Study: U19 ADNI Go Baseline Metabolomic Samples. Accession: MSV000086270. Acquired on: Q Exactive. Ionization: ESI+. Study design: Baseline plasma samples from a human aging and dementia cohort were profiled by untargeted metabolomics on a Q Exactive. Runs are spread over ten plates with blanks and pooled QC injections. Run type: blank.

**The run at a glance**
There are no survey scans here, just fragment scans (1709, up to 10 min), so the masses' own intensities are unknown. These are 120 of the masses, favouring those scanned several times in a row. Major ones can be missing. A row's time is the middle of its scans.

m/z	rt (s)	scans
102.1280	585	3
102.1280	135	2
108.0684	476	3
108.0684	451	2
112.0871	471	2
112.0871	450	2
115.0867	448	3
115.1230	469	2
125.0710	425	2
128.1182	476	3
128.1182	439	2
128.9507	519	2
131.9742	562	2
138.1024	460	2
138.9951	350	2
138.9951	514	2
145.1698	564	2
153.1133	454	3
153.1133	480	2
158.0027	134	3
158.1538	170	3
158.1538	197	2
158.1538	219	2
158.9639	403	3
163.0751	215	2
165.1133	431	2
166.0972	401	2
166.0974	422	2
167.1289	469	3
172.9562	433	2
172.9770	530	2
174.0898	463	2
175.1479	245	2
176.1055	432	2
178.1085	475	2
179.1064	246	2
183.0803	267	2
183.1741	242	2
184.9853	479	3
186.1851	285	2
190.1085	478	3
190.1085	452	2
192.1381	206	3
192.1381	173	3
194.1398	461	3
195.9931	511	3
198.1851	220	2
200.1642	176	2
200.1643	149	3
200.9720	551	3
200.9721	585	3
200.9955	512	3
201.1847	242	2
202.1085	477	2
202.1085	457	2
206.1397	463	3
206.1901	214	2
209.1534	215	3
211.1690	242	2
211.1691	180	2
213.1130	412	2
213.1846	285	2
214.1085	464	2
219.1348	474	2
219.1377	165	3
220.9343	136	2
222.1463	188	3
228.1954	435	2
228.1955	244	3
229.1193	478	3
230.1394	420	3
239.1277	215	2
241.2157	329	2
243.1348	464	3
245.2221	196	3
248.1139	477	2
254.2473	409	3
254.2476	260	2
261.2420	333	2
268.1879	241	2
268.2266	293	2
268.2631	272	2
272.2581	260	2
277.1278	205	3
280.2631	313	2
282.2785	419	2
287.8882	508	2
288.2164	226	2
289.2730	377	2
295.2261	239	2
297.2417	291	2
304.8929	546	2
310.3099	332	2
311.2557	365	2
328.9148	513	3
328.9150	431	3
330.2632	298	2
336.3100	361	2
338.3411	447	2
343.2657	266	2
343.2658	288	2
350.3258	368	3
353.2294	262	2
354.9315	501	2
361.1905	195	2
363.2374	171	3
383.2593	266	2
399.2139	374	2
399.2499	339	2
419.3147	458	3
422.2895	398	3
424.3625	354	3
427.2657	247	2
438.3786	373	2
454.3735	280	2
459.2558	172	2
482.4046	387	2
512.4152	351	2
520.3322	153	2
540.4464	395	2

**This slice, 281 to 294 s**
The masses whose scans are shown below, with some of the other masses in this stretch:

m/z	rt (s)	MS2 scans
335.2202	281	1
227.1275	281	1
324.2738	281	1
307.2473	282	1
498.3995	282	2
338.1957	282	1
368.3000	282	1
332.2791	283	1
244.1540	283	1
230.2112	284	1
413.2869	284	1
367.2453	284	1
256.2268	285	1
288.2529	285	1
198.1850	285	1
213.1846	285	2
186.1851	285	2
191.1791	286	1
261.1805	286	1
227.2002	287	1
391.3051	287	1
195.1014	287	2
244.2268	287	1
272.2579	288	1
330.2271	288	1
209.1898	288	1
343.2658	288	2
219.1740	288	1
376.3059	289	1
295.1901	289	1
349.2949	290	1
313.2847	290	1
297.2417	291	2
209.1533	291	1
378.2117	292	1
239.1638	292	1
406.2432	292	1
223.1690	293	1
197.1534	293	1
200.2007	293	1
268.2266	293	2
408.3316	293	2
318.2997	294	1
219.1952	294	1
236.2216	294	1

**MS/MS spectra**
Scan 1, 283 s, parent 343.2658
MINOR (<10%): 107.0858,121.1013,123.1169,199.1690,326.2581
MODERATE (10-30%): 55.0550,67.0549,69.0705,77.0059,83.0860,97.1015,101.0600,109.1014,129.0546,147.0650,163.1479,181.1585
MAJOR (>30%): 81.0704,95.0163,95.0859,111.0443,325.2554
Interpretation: Likely formula C20H38O2S ([M+H]+, ion C20H39O2S+). A better scan would help confirm this.
Chance of each structure for C20H38O2S [M+H]+: 0.11 CCCCCC=CCC=CCCCCCCCCS(=O)CCO (in silico); 0.89 other
Assigned peaks: m/z 55.0550 C4H7+; m/z 67.0549 C5H7+; m/z 69.0705 C5H9+; m/z 77.0059 C2H5OS+; m/z 81.0704 C6H9+; m/z 83.0860 C6H11+; m/z 95.0163 C2H7O2S+; m/z 95.0859 C7H11+; m/z 97.1015 C7H13+; m/z 101.0600 C5H9O2+; m/z 107.0858 C8H11+; m/z 109.1014 C8H13+; m/z 111.0443 C6H7O2+; m/z 121.1013 C9H13+; m/z 123.1169 C9H15+; m/z 163.1479 C12H19+; m/z 181.1585 C12H21O+; m/z 199.1690 C12H23O2+

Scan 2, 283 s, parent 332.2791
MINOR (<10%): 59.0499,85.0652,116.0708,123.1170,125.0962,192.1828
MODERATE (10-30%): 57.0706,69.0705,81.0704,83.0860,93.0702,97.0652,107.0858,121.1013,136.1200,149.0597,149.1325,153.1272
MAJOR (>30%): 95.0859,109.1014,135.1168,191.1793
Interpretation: Likely formula C18H34O4 ([M+NH4]+, ion C18H38NO4+).
Chance of each structure for C18H34O4 [M+NH4]+: 0.29 CC(C)CC(C)(C#CC(C)(CC(C)C)OCCO)OCCO; 0.71 other
Assigned peaks: m/z 57.0706 C4H9+; m/z 59.0499 C3H7O+; m/z 69.0705 C5H9+; m/z 81.0704 C6H9+; m/z 83.0860 C6H11+; m/z 85.0652 C5H9O+; m/z 93.0702 C7H9+; m/z 95.0859 C7H11+; m/z 97.0652 C6H9O+; m/z 107.0858 C8H11+; m/z 109.1014 C8H13+; m/z 121.1013 C9H13+; m/z 123.1170 C9H15+; m/z 125.0962 C8H13O+; m/z 135.1168 C10H15+; m/z 149.1325 C11H17+; m/z 153.1272 C10H17O+

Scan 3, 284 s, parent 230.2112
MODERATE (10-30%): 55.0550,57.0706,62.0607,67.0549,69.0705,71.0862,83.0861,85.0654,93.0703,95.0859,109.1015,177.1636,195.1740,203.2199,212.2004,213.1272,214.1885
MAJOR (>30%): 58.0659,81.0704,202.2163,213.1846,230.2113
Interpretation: Composition C13H28NO2+; not identified further.
Assigned peaks: m/z 55.0550 C4H7+; m/z 57.0706 C4H9+; m/z 67.0549 C5H7+; m/z 69.0705 C5H9+; m/z 71.0862 C5H11+; m/z 81.0704 C6H9+; m/z 83.0861 C6H11+; m/z 85.0654 C5H9O+; m/z 93.0703 C7H9+; m/z 95.0859 C7H11+; m/z 109.1015 C8H13+; m/z 177.1636 C13H21+; m/z 195.1740 C13H23O+; m/z 202.2163 C12H28NO+; m/z 212.2004 C13H26NO+; m/z 213.1846 C13H25O2+; m/z 230.2113 C13H28NO2+ precursor

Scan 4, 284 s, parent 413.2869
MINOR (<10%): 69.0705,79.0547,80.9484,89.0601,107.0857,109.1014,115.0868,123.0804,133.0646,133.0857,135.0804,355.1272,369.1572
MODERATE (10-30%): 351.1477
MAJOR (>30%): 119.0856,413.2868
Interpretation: Likely formula C21H42O6 ([M+Na]+, ion C21H42NaO6+). Another ion of the same compound would help confirm this.
Assigned peaks: m/z 119.0856 C9H11+; m/z 135.0804 C9H11O+; m/z 413.2868 C21H42NaO6+ precursor

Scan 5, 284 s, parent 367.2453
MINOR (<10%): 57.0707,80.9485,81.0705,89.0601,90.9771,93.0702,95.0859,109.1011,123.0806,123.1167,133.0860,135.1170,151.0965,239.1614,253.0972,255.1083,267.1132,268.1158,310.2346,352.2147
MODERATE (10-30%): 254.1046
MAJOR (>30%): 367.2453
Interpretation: Ion formula probably C19H36NaO5+. Another ion of the same compound would help confirm this.

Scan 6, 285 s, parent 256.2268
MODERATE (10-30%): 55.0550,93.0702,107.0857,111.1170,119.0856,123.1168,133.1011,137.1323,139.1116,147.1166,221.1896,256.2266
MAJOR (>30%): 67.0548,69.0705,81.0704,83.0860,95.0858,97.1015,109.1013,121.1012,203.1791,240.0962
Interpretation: Composition C15H30NO2+; not identified further.
Assigned peaks: m/z 55.0550 C4H7+; m/z 67.0548 C5H7+; m/z 69.0705 C5H9+; m/z 81.0704 C6H9+; m/z 83.0860 C6H11+; m/z 93.0702 C7H9+; m/z 95.0858 C7H11+; m/z 97.1015 C7H13+; m/z 107.0857 C8H11+; m/z 109.1013 C8H13+; m/z 111.1170 C8H15+; m/z 119.0856 C9H11+; m/z 121.1012 C9H13+; m/z 123.1168 C9H15+; m/z 133.1011 C10H13+; m/z 137.1323 C10H17+; m/z 139.1116 C9H15O+; m/z 203.1791 C15H23+; m/z 221.1896 C15H25O+; m/z 256.2266 C15H30NO2+ precursor

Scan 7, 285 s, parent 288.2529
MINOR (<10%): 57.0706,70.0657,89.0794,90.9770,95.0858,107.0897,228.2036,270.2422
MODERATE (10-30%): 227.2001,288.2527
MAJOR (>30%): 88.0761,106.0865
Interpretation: Putatively Lauryl diethanolamide (C16H33NO3, [M+H]+): CCCCCCCCCCCC(=O)N(CCO)CCO The spectrum does not place double bonds or branches. Belongs to Fatty Acyls.
Assigned peaks: m/z 57.0706 C4H9+; m/z 70.0657 C4H8N+; m/z 88.0761 C4H10NO+; m/z 95.0858 C7H11+; m/z 106.0865 C4H12NO2+; m/z 227.2001 C14H27O2+; m/z 270.2422 C16H32NO2+; m/z 288.2527 C16H34NO3+ precursor

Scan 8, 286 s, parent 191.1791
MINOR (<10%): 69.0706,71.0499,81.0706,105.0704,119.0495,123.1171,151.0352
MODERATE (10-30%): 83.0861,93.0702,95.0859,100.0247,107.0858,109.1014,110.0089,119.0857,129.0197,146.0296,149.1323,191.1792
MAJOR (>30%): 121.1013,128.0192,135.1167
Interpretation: Ion formula probably C14H23+.
Assigned peaks: m/z 69.0706 C5H9+; m/z 81.0706 C6H9+; m/z 83.0861 C6H11+; m/z 93.0702 C7H9+; m/z 95.0859 C7H11+; m/z 105.0704 C8H9+; m/z 107.0858 C8H11+; m/z 109.1014 C8H13+; m/z 119.0857 C9H11+; m/z 121.1013 C9H13+; m/z 123.1171 C9H15+; m/z 135.1167 C10H15+; m/z 149.1323 C11H17+; m/z 191.1792 C14H23+ precursor

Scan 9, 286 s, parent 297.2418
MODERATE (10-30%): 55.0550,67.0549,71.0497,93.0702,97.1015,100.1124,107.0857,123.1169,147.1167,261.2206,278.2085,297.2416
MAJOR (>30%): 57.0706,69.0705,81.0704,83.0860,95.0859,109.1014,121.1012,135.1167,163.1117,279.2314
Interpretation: Composition C18H33O3+; not identified further.
Assigned peaks: m/z 55.0550 C4H7+; m/z 57.0706 C4H9+; m/z 67.0549 C5H7+; m/z 69.0705 C5H9+; m/z 71.0497 C4H7O+; m/z 81.0704 C6H9+; m/z 83.0860 C6H11+; m/z 93.0702 C7H9+; m/z 95.0859 C7H11+; m/z 97.1015 C7H13+; m/z 107.0857 C8H11+; m/z 109.1014 C8H13+; m/z 121.1012 C9H13+; m/z 123.1169 C9H15+; m/z 135.1167 C10H15+; m/z 147.1167 C11H15+; m/z 163.1117 C11H15O+; m/z 279.2314 C18H31O2+; m/z 297.2416 C18H33O3+ precursor

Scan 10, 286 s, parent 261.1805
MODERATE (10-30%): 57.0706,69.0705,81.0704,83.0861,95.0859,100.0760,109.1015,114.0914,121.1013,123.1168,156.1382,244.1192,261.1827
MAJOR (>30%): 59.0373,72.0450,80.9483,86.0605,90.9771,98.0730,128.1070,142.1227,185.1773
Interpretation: Likely formula C12H24N2O4 ([M+H]+, ion C12H25N2O4+).
Assigned peaks: m/z 57.0706 C4H9+; m/z 69.0705 C5H9+; m/z 72.0450 C3H6NO+; m/z 81.0704 C6H9+; m/z 83.0861 C6H11+; m/z 86.0605 C4H8NO+; m/z 95.0859 C7H11+; m/z 109.1015 C8H13+; m/z 114.0914 C6H12NO+; m/z 121.1013 C9H13+; m/z 123.1168 C9H15+; m/z 128.1070 C7H14NO+; m/z 142.1227 C8H16NO+; m/z 156.1382 C9H18NO+; m/z 261.1827 C12H25N2O4+ precursor

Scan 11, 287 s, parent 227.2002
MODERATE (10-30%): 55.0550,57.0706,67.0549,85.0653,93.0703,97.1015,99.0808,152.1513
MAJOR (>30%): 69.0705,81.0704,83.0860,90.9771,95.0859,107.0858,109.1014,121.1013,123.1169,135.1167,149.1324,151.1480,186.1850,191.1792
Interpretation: Composition C14H27O2+; not identified further.
Assigned peaks: m/z 55.0550 C4H7+; m/z 57.0706 C4H9+; m/z 67.0549 C5H7+; m/z 69.0705 C5H9+; m/z 81.0704 C6H9+; m/z 83.0860 C6H11+; m/z 85.0653 C5H9O+; m/z 93.0703 C7H9+; m/z 95.0859 C7H11+; m/z 97.1015 C7H13+; m/z 99.0808 C6H11O+; m/z 107.0858 C8H11+; m/z 109.1014 C8H13+; m/z 121.1013 C9H13+; m/z 123.1169 C9H15+; m/z 149.1324 C11H17+; m/z 151.1480 C11H19+; m/z 191.1792 C14H23+

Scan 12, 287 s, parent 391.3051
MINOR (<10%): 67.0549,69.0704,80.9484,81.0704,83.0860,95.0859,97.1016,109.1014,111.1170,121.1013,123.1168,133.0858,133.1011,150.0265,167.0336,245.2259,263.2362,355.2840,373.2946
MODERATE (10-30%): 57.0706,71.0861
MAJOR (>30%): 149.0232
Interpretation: Comes out with scan 4, and together they fit one molecule, C21H42O6, as [M+Na]+ there and [M+H]+ here. That would make the ion C21H43O6+.

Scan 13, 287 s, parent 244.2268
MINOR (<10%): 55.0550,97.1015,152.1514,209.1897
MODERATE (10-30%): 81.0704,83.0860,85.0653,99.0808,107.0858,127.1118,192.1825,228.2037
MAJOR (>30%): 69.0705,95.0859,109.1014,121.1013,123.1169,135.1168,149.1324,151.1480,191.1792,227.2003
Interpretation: Composition C14H30NO2+; not identified further.
Assigned peaks: m/z 55.0550 C4H7+; m/z 69.0705 C5H9+; m/z 81.0704 C6H9+; m/z 83.0860 C6H11+; m/z 85.0653 C5H9O+; m/z 95.0859 C7H11+; m/z 97.1015 C7H13+; m/z 99.0808 C6H11O+; m/z 107.0858 C8H11+; m/z 109.1014 C8H13+; m/z 121.1013 C9H13+; m/z 123.1169 C9H15+; m/z 127.1118 C8H15O+; m/z 149.1324 C11H17+; m/z 151.1480 C11H19+; m/z 191.1792 C14H23+; m/z 209.1897 C14H25O+; m/z 227.2003 C14H27O2+

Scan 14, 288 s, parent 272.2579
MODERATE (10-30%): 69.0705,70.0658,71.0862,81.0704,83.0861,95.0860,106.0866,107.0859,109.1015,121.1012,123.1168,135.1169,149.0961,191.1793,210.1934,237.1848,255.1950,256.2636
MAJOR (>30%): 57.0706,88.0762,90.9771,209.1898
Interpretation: Composition C16H34NO2+; not identified further.
Assigned peaks: m/z 57.0706 C4H9+; m/z 69.0705 C5H9+; m/z 71.0862 C5H11+; m/z 81.0704 C6H9+; m/z 83.0861 C6H11+; m/z 95.0860 C7H11+; m/z 107.0859 C8H11+; m/z 109.1015 C8H13+; m/z 121.1012 C9H13+; m/z 123.1168 C9H15+; m/z 135.1169 C10H15+; m/z 191.1793 C14H23+; m/z 209.1898 C14H25O+

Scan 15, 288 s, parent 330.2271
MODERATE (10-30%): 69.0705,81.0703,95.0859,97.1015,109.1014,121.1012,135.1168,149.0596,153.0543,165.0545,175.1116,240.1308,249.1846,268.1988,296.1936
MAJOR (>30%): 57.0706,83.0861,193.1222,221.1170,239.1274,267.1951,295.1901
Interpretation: Likely formula C17H28O5 ([M+NH4]+, ion C17H32NO5+).
Assigned peaks: m/z 57.0706 C4H9+; m/z 69.0705 C5H9+; m/z 81.0703 C6H9+; m/z 83.0861 C6H11+; m/z 95.0859 C7H11+; m/z 97.1015 C7H13+; m/z 109.1014 C8H13+; m/z 121.1012 C9H13+; m/z 135.1168 C10H15+; m/z 149.0596 C9H9O2+; m/z 153.0543 C8H9O3+; m/z 165.0545 C9H9O3+; m/z 175.1116 C12H15O+; m/z 249.1846 C16H25O2+; m/z 267.1951 C16H27O3+; m/z 295.1901 C17H27O4+

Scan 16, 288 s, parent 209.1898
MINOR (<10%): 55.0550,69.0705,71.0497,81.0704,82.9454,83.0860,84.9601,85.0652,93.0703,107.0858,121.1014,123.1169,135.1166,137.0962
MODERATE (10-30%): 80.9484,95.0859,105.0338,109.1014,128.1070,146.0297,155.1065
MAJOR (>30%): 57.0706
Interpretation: Likely formula C14H24O ([M+H]+, ion C14H25O+).
Assigned peaks: m/z 55.0550 C4H7+; m/z 57.0706 C4H9+; m/z 69.0705 C5H9+; m/z 71.0497 C4H7O+; m/z 81.0704 C6H9+; m/z 83.0860 C6H11+; m/z 85.0652 C5H9O+; m/z 93.0703 C7H9+; m/z 95.0859 C7H11+; m/z 107.0858 C8H11+; m/z 109.1014 C8H13+; m/z 121.1014 C9H13+; m/z 123.1169 C9H15+; m/z 135.1166 C10H15+; m/z 137.0962 C9H13O+

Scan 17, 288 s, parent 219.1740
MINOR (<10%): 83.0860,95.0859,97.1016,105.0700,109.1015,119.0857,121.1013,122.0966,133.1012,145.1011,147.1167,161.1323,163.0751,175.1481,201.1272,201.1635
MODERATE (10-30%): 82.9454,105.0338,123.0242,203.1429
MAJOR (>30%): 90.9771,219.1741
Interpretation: Composition C15H23O+; not identified further.

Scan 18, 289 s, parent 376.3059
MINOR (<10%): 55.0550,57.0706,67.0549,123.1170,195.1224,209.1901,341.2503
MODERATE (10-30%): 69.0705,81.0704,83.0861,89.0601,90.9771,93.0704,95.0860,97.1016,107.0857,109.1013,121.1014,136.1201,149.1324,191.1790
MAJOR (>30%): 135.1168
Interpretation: Likely formula C20H38O5 ([M+NH4]+, ion C20H42NO5+).
Assigned peaks: m/z 55.0550 C4H7+; m/z 57.0706 C4H9+; m/z 67.0549 C5H7+; m/z 69.0705 C5H9+; m/z 81.0704 C6H9+; m/z 83.0861 C6H11+; m/z 93.0704 C7H9+; m/z 95.0860 C7H11+; m/z 97.1016 C7H13+; m/z 107.0857 C8H11+; m/z 109.1013 C8H13+; m/z 121.1014 C9H13+; m/z 123.1170 C9H15+; m/z 135.1168 C10H15+; m/z 149.1324 C11H17+; m/z 191.1790 C14H23+; m/z 195.1224 C8H19O5+

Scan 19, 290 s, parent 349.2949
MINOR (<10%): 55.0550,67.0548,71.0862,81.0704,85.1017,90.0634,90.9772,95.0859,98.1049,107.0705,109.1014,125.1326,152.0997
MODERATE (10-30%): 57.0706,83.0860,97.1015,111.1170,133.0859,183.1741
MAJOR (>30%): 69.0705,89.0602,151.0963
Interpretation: [M+H]+ of C19H40O5; a weak lead is 2-[2-[2-(2-undecoxyethoxy)ethoxy]ethoxy]ethanol, CCCCCCCCCCCOCCOCCOCCOCCO or something close to it.
Assigned peaks: m/z 55.0550 C4H7+; m/z 57.0706 C4H9+; m/z 69.0705 C5H9+; m/z 71.0862 C5H11+; m/z 81.0704 C6H9+; m/z 83.0860 C6H11+; m/z 85.1017 C6H13+; m/z 95.0859 C7H11+; m/z 97.1015 C7H13+; m/z 107.0705 C4H11O3+; m/z 109.1014 C8H13+; m/z 111.1170 C8H15+; m/z 125.1326 C9H17+; m/z 151.0963 C6H15O4+; m/z 183.1741 C12H23O+

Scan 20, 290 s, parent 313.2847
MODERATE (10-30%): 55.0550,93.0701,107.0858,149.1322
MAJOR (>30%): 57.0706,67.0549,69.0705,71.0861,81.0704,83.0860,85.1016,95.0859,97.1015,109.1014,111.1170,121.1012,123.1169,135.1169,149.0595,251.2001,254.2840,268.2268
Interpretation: Composition C18H37N2O2+; not identified further. Another ion of the same compound would help confirm this.
Assigned peaks: m/z 55.0550 C4H7+; m/z 57.0706 C4H9+; m/z 67.0549 C5H7+; m/z 69.0705 C5H9+; m/z 71.0861 C5H11+; m/z 81.0704 C6H9+; m/z 83.0860 C6H11+; m/z 85.1016 C6H13+; m/z 93.0701 C7H9+; m/z 95.0859 C7H11+; m/z 97.1015 C7H13+; m/z 107.0858 C8H11+; m/z 109.1014 C8H13+; m/z 111.1170 C8H15+; m/z 121.1012 C9H13+; m/z 123.1169 C9H15+; m/z 135.1169 C10H15+; m/z 149.1322 C11H17+; m/z 254.2840 C17H36N+; m/z 268.2268 C16H30NO2+

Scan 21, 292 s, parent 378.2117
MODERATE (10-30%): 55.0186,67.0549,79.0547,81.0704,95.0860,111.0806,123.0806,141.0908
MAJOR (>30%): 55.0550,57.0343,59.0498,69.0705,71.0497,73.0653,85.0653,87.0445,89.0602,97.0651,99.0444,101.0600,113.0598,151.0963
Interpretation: Likely formula C17H28O8 ([M+NH4]+, ion C17H32NO8+).
Chance of each structure for C17H28O8 [M+NH4]+: 0.37 C(OCC(COCC1CO1)(COCC1CO1)COCC1CO1)C1CO1; 0.63 other
Assigned peaks: m/z 55.0186 C3H3O+; m/z 55.0550 C4H7+; m/z 57.0343 C3H5O+; m/z 59.0498 C3H7O+; m/z 67.0549 C5H7+; m/z 69.0705 C5H9+; m/z 71.0497 C4H7O+; m/z 73.0653 C4H9O+; m/z 79.0547 C6H7+; m/z 81.0704 C6H9+; m/z 85.0653 C5H9O+; m/z 87.0445 C4H7O2+; m/z 89.0602 C4H9O2+; m/z 95.0860 C7H11+; m/z 97.0651 C6H9O+; m/z 99.0444 C5H7O2+; m/z 101.0600 C5H9O2+; m/z 111.0806 C7H11O+; m/z 113.0598 C6H9O2+; m/z 123.0806 C8H11O+; m/z 141.0908 C8H13O2+; m/z 151.0963 C6H15O4+

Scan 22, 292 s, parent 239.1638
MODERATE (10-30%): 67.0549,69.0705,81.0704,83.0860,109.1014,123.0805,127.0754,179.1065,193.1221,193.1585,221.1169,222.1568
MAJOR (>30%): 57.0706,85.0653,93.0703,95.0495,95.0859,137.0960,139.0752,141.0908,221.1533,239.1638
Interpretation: Likely formula C14H22O3 ([M+H]+, ion C14H23O3+).
Assigned peaks: m/z 57.0706 C4H9+; m/z 67.0549 C5H7+; m/z 69.0705 C5H9+; m/z 81.0704 C6H9+; m/z 83.0860 C6H11+; m/z 85.0653 C5H9O+; m/z 93.0703 C7H9+; m/z 95.0495 C6H7O+; m/z 95.0859 C7H11+; m/z 109.1014 C8H13+; m/z 123.0805 C8H11O+; m/z 127.0754 C7H11O2+; m/z 137.0960 C9H13O+; m/z 139.0752 C8H11O2+; m/z 141.0908 C8H13O2+; m/z 179.1065 C11H15O2+; m/z 193.1221 C12H17O2+; m/z 193.1585 C13H21O+; m/z 221.1533 C14H21O2+; m/z 239.1638 C14H23O3+ precursor

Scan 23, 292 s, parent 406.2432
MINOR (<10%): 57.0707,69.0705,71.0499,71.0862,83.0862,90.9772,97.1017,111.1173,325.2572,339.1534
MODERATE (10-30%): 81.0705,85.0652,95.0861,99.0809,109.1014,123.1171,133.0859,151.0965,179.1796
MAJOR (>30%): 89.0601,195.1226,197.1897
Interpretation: Likely formula C19H32O8 ([M+NH4]+, ion C19H36NO8+).
Assigned peaks: m/z 57.0707 C4H9+; m/z 69.0705 C5H9+; m/z 71.0499 C4H7O+; m/z 71.0862 C5H11+; m/z 81.0705 C6H9+; m/z 83.0862 C6H11+; m/z 85.0652 C5H9O+; m/z 89.0601 C4H9O2+; m/z 95.0861 C7H11+; m/z 97.1017 C7H13+; m/z 99.0809 C6H11O+; m/z 109.1014 C8H13+; m/z 111.1173 C8H15+; m/z 123.1171 C9H15+; m/z 133.0859 C6H13O3+; m/z 151.0965 C6H15O4+; m/z 179.1796 C13H23+; m/z 195.1226 C8H19O5+; m/z 197.1897 C13H25O+

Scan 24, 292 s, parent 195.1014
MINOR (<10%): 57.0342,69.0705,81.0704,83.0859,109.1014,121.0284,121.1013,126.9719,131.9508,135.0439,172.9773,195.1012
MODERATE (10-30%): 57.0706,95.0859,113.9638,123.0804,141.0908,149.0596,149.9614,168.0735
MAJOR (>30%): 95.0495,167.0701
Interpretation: Likely formula C11H14O3 ([M+H]+, ion C11H15O3+).
Chance of each structure for C11H14O3 [M+H]+: 0.07 Ethyl 4-ethoxybenzoate, CCOC(=O)c1ccc(OCC)cc1; 0.06 Butyl paraben, CCCCOC(=O)c1ccc(O)cc1; 0.87 other
Assigned peaks: m/z 57.0342 C3H5O+; m/z 57.0706 C4H9+; m/z 69.0705 C5H9+; m/z 81.0704 C6H9+; m/z 83.0859 C6H11+; m/z 95.0495 C6H7O+; m/z 95.0859 C7H11+; m/z 109.1014 C8H13+; m/z 121.0284 C7H5O2+; m/z 121.1013 C9H13+; m/z 123.0804 C8H11O+; m/z 135.0439 C8H7O2+; m/z 141.0908 C8H13O2+; m/z 149.0596 C9H9O2+; m/z 167.0701 C9H11O3+; m/z 195.1012 C11H15O3+ precursor

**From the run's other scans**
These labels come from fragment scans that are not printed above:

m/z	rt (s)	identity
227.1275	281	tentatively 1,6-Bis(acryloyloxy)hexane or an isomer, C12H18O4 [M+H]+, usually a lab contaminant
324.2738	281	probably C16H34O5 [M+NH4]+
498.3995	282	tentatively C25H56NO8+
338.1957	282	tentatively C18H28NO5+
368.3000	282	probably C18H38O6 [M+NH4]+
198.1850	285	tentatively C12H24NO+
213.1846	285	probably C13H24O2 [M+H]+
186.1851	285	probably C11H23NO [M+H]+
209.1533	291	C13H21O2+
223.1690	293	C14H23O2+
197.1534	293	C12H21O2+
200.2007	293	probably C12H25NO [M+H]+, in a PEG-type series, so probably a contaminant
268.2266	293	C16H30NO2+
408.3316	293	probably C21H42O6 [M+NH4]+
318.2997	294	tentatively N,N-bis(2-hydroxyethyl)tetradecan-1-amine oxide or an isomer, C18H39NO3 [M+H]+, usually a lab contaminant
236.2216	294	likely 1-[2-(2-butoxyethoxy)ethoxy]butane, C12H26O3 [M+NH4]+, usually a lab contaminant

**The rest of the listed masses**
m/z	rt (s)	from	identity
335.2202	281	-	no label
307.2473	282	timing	probably [M+H]+ of the molecule that gives 324.2738 (C16H34O5)
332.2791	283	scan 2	probably C18H34O4 [M+NH4]+, in a PEG-type series, so probably a contaminant
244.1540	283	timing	probably [M+NH4]+ of the molecule that gives 227.1275 (tentatively 1,6-Bis(acryloyloxy)hexane or an isomer), usually a lab contaminant
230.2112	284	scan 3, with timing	probably [M+NH4]+ of the molecule that gives 213.1846 (C13H24O2)
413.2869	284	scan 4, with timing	probably [M+Na]+ of the molecule that gives 391.3051 (C21H42O6)
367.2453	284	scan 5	tentatively C19H36NaO5+
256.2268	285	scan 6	C15H30NO2+
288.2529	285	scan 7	putatively Lauryl diethanolamide or an isomer, C16H33NO3 [M+H]+, usually a lab contaminant
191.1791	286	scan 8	tentatively C14H23+
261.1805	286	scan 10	probably C12H24N2O4 [M+H]+
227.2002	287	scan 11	C14H27O2+
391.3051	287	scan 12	probably C21H42O6 [M+H]+
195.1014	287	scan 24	probably C11H14O3 [M+H]+
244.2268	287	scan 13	C14H30NO2+, in a PEG-type series, so probably a contaminant
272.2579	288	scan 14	C16H34NO2+
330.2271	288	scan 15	probably C17H28O5 [M+NH4]+
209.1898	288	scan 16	probably C14H24O [M+H]+
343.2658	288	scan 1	probably C20H38O2S [M+H]+
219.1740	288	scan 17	probably C15H23O+
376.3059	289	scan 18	probably C20H38O5 [M+NH4]+, in a PEG-type series, so probably a contaminant
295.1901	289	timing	probably [M+H-H2O]+ of the molecule that gives 330.2271 (C17H28O5)
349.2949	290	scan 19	tentatively 2-[2-[2-(2-undecoxyethoxy)ethoxy]ethoxy]ethanol or an isomer, C19H40O5 [M+H]+, usually a lab contaminant
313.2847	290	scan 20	probably C18H37N2O2+
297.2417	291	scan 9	C18H33O3+
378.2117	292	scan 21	probably C17H28O8 [M+NH4]+
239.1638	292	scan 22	probably C14H22O3 [M+H]+
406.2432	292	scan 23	probably C19H32O8 [M+NH4]+
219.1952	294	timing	probably [M+H]+ of the molecule that gives 236.2216 (likely 1-[2-(2-butoxyethoxy)ethoxy]butane), usually a lab contaminant

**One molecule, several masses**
- At 281 s, 2 masses probably come from one molecule, tentatively 1,6-Bis(acryloyloxy)hexane or an isomer (C12H18O4), usually a lab contaminant: 227.1275 [M+H]+ and 244.1540 [M+NH4]+.
- At 281 s, 2 masses probably come from one molecule, C16H34O5: 324.2738 [M+NH4]+ and 307.2473 [M+H]+.
- At 285 s, 2 masses probably come from one molecule, C13H24O2: 213.1846 [M+H]+ and 230.2112 [M+NH4]+.
- At 287 s, 2 masses probably come from one molecule, C21H42O6: 391.3051 [M+H]+ and 413.2869 [M+Na]+.
- At 288 s, 2 masses probably come from one molecule, C17H28O5: 330.2271 [M+NH4]+ and 295.1901 [M+H-H2O]+.
- At 294 s, 2 masses probably come from one molecule, likely 1-[2-(2-butoxyethoxy)ethoxy]butane (C12H26O3), usually a lab contaminant: 236.2216 [M+NH4]+ and 219.1952 [M+H]+.